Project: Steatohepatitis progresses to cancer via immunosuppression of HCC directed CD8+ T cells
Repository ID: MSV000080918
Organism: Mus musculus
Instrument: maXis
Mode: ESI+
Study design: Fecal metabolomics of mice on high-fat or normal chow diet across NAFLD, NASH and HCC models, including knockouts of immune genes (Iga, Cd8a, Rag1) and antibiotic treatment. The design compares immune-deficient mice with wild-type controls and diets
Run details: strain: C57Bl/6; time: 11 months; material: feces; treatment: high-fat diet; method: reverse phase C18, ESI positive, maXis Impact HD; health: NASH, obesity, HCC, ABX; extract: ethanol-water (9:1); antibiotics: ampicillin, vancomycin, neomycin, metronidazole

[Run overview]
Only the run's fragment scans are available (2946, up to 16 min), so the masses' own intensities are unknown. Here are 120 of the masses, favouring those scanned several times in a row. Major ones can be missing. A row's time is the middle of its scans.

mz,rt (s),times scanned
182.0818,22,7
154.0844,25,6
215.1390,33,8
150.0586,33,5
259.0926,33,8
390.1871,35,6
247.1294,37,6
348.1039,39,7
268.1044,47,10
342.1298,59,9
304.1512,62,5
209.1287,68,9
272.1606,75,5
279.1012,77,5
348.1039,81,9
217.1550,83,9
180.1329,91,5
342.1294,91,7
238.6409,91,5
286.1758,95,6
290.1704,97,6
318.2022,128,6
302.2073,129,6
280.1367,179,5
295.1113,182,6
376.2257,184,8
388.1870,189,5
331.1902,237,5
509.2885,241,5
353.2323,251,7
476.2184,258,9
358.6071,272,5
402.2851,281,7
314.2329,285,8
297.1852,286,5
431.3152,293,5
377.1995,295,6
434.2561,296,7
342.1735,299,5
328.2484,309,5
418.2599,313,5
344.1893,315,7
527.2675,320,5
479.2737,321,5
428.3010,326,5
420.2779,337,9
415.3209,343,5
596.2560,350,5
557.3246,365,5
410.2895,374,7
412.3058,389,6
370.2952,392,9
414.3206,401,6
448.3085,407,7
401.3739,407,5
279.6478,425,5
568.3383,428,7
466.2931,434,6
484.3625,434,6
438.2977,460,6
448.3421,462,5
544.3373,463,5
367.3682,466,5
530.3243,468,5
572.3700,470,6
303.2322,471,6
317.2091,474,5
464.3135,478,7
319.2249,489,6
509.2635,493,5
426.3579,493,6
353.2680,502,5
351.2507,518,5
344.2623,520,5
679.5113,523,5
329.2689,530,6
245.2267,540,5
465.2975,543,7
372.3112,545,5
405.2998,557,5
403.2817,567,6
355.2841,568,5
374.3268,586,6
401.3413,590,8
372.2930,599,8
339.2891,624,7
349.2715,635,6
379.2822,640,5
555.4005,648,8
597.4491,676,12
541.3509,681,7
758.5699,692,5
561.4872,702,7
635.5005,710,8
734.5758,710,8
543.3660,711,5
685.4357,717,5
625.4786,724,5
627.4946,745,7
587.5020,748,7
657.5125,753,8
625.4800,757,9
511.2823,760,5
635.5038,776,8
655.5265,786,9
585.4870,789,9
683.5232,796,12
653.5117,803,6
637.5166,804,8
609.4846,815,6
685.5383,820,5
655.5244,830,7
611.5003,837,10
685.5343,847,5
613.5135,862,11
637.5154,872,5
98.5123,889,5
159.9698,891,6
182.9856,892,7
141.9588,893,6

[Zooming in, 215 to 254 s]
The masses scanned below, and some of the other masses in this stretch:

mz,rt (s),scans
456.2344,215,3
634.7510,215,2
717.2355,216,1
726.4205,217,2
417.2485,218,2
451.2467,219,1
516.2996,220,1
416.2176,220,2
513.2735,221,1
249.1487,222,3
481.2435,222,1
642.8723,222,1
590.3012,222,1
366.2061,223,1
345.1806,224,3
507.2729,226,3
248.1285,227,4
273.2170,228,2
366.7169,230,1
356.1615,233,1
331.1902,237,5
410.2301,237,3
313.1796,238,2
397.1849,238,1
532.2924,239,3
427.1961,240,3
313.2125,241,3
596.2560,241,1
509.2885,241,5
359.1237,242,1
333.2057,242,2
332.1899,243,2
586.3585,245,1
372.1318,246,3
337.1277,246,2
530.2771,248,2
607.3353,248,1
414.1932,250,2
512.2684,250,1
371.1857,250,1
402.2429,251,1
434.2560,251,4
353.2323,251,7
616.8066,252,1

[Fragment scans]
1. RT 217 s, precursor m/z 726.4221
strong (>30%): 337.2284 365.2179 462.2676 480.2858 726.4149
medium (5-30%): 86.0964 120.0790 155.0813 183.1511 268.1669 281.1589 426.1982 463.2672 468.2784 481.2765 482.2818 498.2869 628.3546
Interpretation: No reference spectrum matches. No confident formula. Low-mass fragments fit 86.0964 C5H12N+. Commonly read as 86.0964 (leucine or isoleucine immonium), though other structures fit.

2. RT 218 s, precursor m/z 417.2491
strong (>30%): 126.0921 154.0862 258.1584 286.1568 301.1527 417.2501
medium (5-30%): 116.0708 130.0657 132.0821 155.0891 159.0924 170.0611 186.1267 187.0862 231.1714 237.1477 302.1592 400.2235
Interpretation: Tentative composition C22H33N4O4+. Estimated probability 0.58.
Peaks: 116.0708: C5H10NO2+ | 126.0921: C7H12NO+ | 130.0657: C9H8N+ | 154.0862: C8H12NO2+ | 159.0924: C10H11N2+ | 186.1267: C13H16N+ | 187.0862: C11H11N2O+ | 231.1714: C11H23N2O3+ | 237.1477: C14H21O3+ | 286.1568: C18H22O3+• | 400.2235: C22H30N3O4+ loss of NH3 | 417.2501: precursor

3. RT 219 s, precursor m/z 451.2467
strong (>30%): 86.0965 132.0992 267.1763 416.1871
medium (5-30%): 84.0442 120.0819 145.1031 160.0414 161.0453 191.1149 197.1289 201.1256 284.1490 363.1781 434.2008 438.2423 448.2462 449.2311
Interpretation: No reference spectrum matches. No confident formula. Low-mass fragments fit 86.0965 C5H12N+, 84.0442 C4H6NO+. Commonly read as 86.0965 (leucine or isoleucine immonium), 84.0442 (glutamate or glutamine fragment), though other structures fit.

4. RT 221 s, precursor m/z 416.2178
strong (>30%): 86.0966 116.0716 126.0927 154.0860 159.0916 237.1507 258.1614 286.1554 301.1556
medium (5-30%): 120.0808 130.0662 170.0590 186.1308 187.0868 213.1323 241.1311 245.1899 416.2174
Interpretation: Tentative composition C22H30N3O5+. Estimated probability 0.58.
Peaks: 86.0966: C5H12N+ | 120.0808: C8H10N+ | 154.0860: C8H12NO2+ | 159.0916: C10H11N2+ | 187.0868: C11H11N2O+ | 237.1507: C17H19N+• | 241.1311: C12H19NO4+• | 245.1899: C17H25O+ | 286.1554: C16H20N3O2+ | 301.1556: C17H21N2O3+ | 416.2174: precursor

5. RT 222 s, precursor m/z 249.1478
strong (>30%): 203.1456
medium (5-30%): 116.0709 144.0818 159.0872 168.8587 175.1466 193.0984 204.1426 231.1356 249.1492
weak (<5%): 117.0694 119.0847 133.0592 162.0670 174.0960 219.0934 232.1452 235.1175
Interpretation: Ion C15H21O3+, likely [M+H]+ of C15H20O3; structure open.

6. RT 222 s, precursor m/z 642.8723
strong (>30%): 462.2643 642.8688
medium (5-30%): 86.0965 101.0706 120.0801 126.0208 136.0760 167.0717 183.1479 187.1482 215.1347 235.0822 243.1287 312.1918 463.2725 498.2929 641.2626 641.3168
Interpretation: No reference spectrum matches. No confident formula. Low-mass fragments fit 136.0760 C8H10NO+, 120.0801 C8H10N+, 101.0706 C4H9N2O+, 86.0965 C5H12N+. Commonly read as 136.0760 (tyrosine immonium), 120.0801 (phenylalanine immonium), 86.0965 (leucine or isoleucine immonium), though other structures fit.

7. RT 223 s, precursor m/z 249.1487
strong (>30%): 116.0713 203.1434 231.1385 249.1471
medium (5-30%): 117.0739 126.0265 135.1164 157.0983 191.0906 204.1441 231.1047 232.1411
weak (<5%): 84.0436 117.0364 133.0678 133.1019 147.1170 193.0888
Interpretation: Ion C15H21O3+, likely [M+H]+ of C15H20O3; structure open. Estimated probability 0.86.
Peaks: 133.1019: C10H13+ | 135.1164: C10H15+ | 147.1170: C11H15+ | 203.1434: C14H19O+ loss of CH2O2 | 231.1385: C15H19O2+ loss of H2O | 249.1471: precursor

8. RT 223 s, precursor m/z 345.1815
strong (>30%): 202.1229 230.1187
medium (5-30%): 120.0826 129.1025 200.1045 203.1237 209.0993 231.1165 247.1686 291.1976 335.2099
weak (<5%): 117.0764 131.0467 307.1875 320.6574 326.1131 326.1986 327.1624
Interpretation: Ion C19H25N2O4+, likely [M+H]+ of C19H24N2O4; structure open. Estimated probability 0.84.
Peaks: 129.1025: C6H13N2O+ | 202.1229: C13H16NO+ | 230.1187: C14H16NO2+ | 231.1165: C18H15+ | 247.1686: C16H23O2+ loss of C3H2N2O2

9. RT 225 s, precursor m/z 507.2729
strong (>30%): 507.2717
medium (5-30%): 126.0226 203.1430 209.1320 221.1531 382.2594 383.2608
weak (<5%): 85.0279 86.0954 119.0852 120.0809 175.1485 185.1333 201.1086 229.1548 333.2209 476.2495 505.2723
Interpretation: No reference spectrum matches. No confident formula. Low-mass fragments fit 120.0809 C8H10N+, 119.0852 C9H11+, 85.0279 C4H5O2+. Commonly read as 120.0809 (phenylalanine immonium), though other structures fit.

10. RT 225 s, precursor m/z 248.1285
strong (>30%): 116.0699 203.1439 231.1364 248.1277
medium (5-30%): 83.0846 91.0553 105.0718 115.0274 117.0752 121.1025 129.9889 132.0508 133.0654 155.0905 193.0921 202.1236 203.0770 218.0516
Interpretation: Ion C14H18NO3+, likely [M+H]+ of C14H17NO3; structure open.

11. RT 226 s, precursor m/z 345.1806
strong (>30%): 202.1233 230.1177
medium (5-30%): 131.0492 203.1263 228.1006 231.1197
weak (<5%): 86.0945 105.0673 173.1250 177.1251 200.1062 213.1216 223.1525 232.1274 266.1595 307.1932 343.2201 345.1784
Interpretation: Ion C19H25N2O4+, likely [M+H]+ of C19H24N2O4; structure open. This scan alone may not settle the call. Estimated probability 0.86.
Peaks: 131.0492: C9H7O+ | 202.1233: C13H16NO+ | 228.1006: C14H14NO2+ | 230.1177: C14H16NO2+ | 345.1784: precursor

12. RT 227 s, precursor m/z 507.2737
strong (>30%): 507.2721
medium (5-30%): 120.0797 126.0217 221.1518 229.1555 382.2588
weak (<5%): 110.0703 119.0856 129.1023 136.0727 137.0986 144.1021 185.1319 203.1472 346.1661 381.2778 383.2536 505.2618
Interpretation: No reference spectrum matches. No confident formula. Low-mass fragments fit 144.1021 C7H14NO2+, 129.1023 C6H13N2O+, 119.0856 C9H11+.

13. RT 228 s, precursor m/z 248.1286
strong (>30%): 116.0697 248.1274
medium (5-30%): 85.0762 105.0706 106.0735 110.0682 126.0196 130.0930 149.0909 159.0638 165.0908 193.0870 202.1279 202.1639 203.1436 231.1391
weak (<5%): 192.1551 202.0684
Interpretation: Ion C14H18NO3+, likely [M+H]+ of C14H17NO3; structure open.

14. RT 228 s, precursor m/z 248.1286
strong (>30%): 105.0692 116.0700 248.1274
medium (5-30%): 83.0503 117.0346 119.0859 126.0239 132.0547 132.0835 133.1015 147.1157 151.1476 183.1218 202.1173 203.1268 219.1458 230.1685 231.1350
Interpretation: Tentatively 1-(3-phenylpropanoyl)pyrrolidine-2-carboxylic acid, O=C(O)C1CCCN1C(=O)CCc1ccccc1 or a related isomer (C14H17NO3, [M+H]+). Estimated probability 0.53.
Peaks: 105.0692: C8H9+ | 116.0700: C5H10NO2+ | 119.0859: C9H11+ | 133.1015: C10H13+ | 248.1274: precursor
Possible structures for C14H17NO3 [M+H]+ (probability): 1-(3-phenylpropanoyl)pyrrolidine-2-carboxylic acid, O=C(O)C1CCCN1C(=O)CCc1ccccc1 39% | not listed 61%

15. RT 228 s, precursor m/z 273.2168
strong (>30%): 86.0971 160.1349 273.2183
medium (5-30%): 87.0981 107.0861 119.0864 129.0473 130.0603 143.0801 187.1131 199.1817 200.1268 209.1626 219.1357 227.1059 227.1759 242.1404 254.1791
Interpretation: Ion C14H29N2O3+, likely [M+H]+ of C14H28N2O3; structure open.

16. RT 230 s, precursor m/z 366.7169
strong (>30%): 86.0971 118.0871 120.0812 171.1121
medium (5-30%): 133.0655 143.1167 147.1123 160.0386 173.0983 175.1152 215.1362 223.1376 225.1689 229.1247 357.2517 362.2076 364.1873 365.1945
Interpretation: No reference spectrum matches. No confident formula. Low-mass fragments fit 147.1123 C6H15N2O2+, 120.0812 C8H10N+, 118.0871 C5H12NO2+, 86.0971 C5H12N+. Commonly read as 120.0812 (phenylalanine immonium), 86.0971 (leucine or isoleucine immonium), though other structures fit.

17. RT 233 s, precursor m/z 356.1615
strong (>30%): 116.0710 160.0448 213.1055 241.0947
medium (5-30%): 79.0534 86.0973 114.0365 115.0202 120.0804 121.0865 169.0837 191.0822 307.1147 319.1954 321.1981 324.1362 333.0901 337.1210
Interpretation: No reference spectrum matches. No confident formula. Mass differences fit CH4O to 324.1362. Low-mass fragments fit 120.0804 C8H10N+, 116.0710 C5H10NO2+, 86.0973 C5H12N+, 79.0534 C6H7+. Commonly read as 120.0804 (phenylalanine immonium), 86.0973 (leucine or isoleucine immonium), though other structures fit.

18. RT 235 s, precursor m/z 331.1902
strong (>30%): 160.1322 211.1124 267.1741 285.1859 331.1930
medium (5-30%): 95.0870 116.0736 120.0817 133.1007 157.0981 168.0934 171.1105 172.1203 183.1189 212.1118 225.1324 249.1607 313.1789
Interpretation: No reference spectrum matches. No confident formula. Mass differences fit H2O to 313.1789, CH2O2 to 285.1859, CH2O2 + H2O to 267.1741. Low-mass fragments fit 133.1007 C10H13+.

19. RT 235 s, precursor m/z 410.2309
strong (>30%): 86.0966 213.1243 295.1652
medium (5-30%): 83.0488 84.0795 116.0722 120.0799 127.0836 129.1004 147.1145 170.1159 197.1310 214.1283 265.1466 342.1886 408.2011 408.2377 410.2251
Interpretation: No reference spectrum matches. No confident formula. Low-mass fragments fit 120.0799 C8H10N+, 86.0966 C5H12N+. Commonly read as 120.0799 (phenylalanine immonium), 86.0966 (leucine or isoleucine immonium), though other structures fit.

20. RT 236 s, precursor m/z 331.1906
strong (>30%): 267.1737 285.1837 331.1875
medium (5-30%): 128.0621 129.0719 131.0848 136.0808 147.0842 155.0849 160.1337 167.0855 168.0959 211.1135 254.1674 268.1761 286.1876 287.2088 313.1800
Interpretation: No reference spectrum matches. No confident formula. Mass differences fit H2O to 313.1800, CH2O2 + H2O to 267.1737. Low-mass fragments fit 160.1337 C8H18NO2+, 155.0849 C12H11+, 131.0848 C10H11+.

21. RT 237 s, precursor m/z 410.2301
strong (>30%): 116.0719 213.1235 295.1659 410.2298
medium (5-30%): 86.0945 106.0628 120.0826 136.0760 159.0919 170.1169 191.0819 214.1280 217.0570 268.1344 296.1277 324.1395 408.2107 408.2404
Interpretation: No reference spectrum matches. No confident formula. Low-mass fragments fit 159.0919 C10H11N2+, 136.0760 C8H10NO+. Commonly read as 136.0760 (tyrosine immonium), though other structures fit.

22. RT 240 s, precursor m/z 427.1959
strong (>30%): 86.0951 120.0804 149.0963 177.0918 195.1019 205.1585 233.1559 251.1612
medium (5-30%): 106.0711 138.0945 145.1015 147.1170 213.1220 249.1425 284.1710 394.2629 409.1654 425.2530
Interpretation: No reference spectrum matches. No confident formula. Low-mass fragments fit 149.0963 C10H13O+, 147.1170 C11H15+, 145.1015 C11H13+, 120.0804 C8H10N+. Commonly read as 120.0804 (phenylalanine immonium), though other structures fit.

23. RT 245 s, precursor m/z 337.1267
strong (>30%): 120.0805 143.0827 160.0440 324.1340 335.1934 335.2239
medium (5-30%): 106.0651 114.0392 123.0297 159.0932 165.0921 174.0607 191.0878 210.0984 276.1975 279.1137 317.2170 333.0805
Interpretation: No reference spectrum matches. No confident formula. Low-mass fragments fit 120.0805 C8H10N+, 106.0651 C7H8N+. Commonly read as 120.0805 (phenylalanine immonium), though other structures fit.

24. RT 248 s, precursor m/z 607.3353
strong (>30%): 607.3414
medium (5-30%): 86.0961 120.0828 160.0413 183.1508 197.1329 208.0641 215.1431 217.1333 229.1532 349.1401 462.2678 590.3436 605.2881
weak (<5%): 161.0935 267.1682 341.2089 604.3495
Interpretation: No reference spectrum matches. No confident formula. Low-mass fragments fit 86.0961 C5H12N+. Commonly read as 86.0961 (leucine or isoleucine immonium), though other structures fit.

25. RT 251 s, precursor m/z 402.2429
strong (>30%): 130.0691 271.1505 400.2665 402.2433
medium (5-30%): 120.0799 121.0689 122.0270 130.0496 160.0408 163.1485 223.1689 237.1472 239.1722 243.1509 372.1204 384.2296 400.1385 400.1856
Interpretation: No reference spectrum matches. No confident formula. Low-mass fragments fit 163.1485 C12H19+, 130.0496 C5H8NO3+, 120.0799 C8H10N+. Commonly read as 120.0799 (phenylalanine immonium), though other structures fit.

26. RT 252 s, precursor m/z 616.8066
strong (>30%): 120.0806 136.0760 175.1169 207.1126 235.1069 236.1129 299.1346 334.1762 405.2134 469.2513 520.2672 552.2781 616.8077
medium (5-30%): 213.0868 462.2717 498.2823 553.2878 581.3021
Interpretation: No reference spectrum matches. No confident formula. Low-mass fragments fit 136.0760 C8H10NO+, 120.0806 C8H10N+. Commonly read as 136.0760 (tyrosine immonium), 120.0806 (phenylalanine immonium), though other structures fit.

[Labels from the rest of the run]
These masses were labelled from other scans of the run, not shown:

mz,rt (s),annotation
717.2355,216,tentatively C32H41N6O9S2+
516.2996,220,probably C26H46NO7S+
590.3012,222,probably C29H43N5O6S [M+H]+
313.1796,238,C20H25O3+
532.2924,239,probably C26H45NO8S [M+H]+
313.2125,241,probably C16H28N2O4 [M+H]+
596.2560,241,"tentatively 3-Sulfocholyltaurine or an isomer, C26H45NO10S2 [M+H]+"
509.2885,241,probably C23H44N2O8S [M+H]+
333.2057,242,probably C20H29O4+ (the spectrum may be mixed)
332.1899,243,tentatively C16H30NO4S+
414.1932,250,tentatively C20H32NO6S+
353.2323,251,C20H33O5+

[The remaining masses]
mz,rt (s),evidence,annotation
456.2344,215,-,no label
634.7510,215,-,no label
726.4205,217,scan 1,no label
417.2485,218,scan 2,tentatively C22H33N4O4+
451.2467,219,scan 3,no label
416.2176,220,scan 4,tentatively C22H30N3O5+
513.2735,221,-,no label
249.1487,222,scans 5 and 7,probably C15H20O3 [M+H]+
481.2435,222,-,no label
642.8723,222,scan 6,no label
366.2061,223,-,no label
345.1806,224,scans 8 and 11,probably C19H24N2O4 [M+H]+
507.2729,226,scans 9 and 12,no label
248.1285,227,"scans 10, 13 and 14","tentatively 1-(3-phenylpropanoyl)pyrrolidine-2-carboxylic acid or an isomer, C14H17NO3 [M+H]+"
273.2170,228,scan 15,probably C14H28N2O3 [M+H]+
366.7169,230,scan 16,no label
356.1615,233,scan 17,no label
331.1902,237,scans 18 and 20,no label
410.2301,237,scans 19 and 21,no label
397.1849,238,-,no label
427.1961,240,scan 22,no label
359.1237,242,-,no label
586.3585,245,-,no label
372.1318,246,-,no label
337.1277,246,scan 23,no label
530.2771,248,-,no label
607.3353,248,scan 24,no label
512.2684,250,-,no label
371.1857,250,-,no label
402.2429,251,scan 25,no label
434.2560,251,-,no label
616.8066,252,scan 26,no label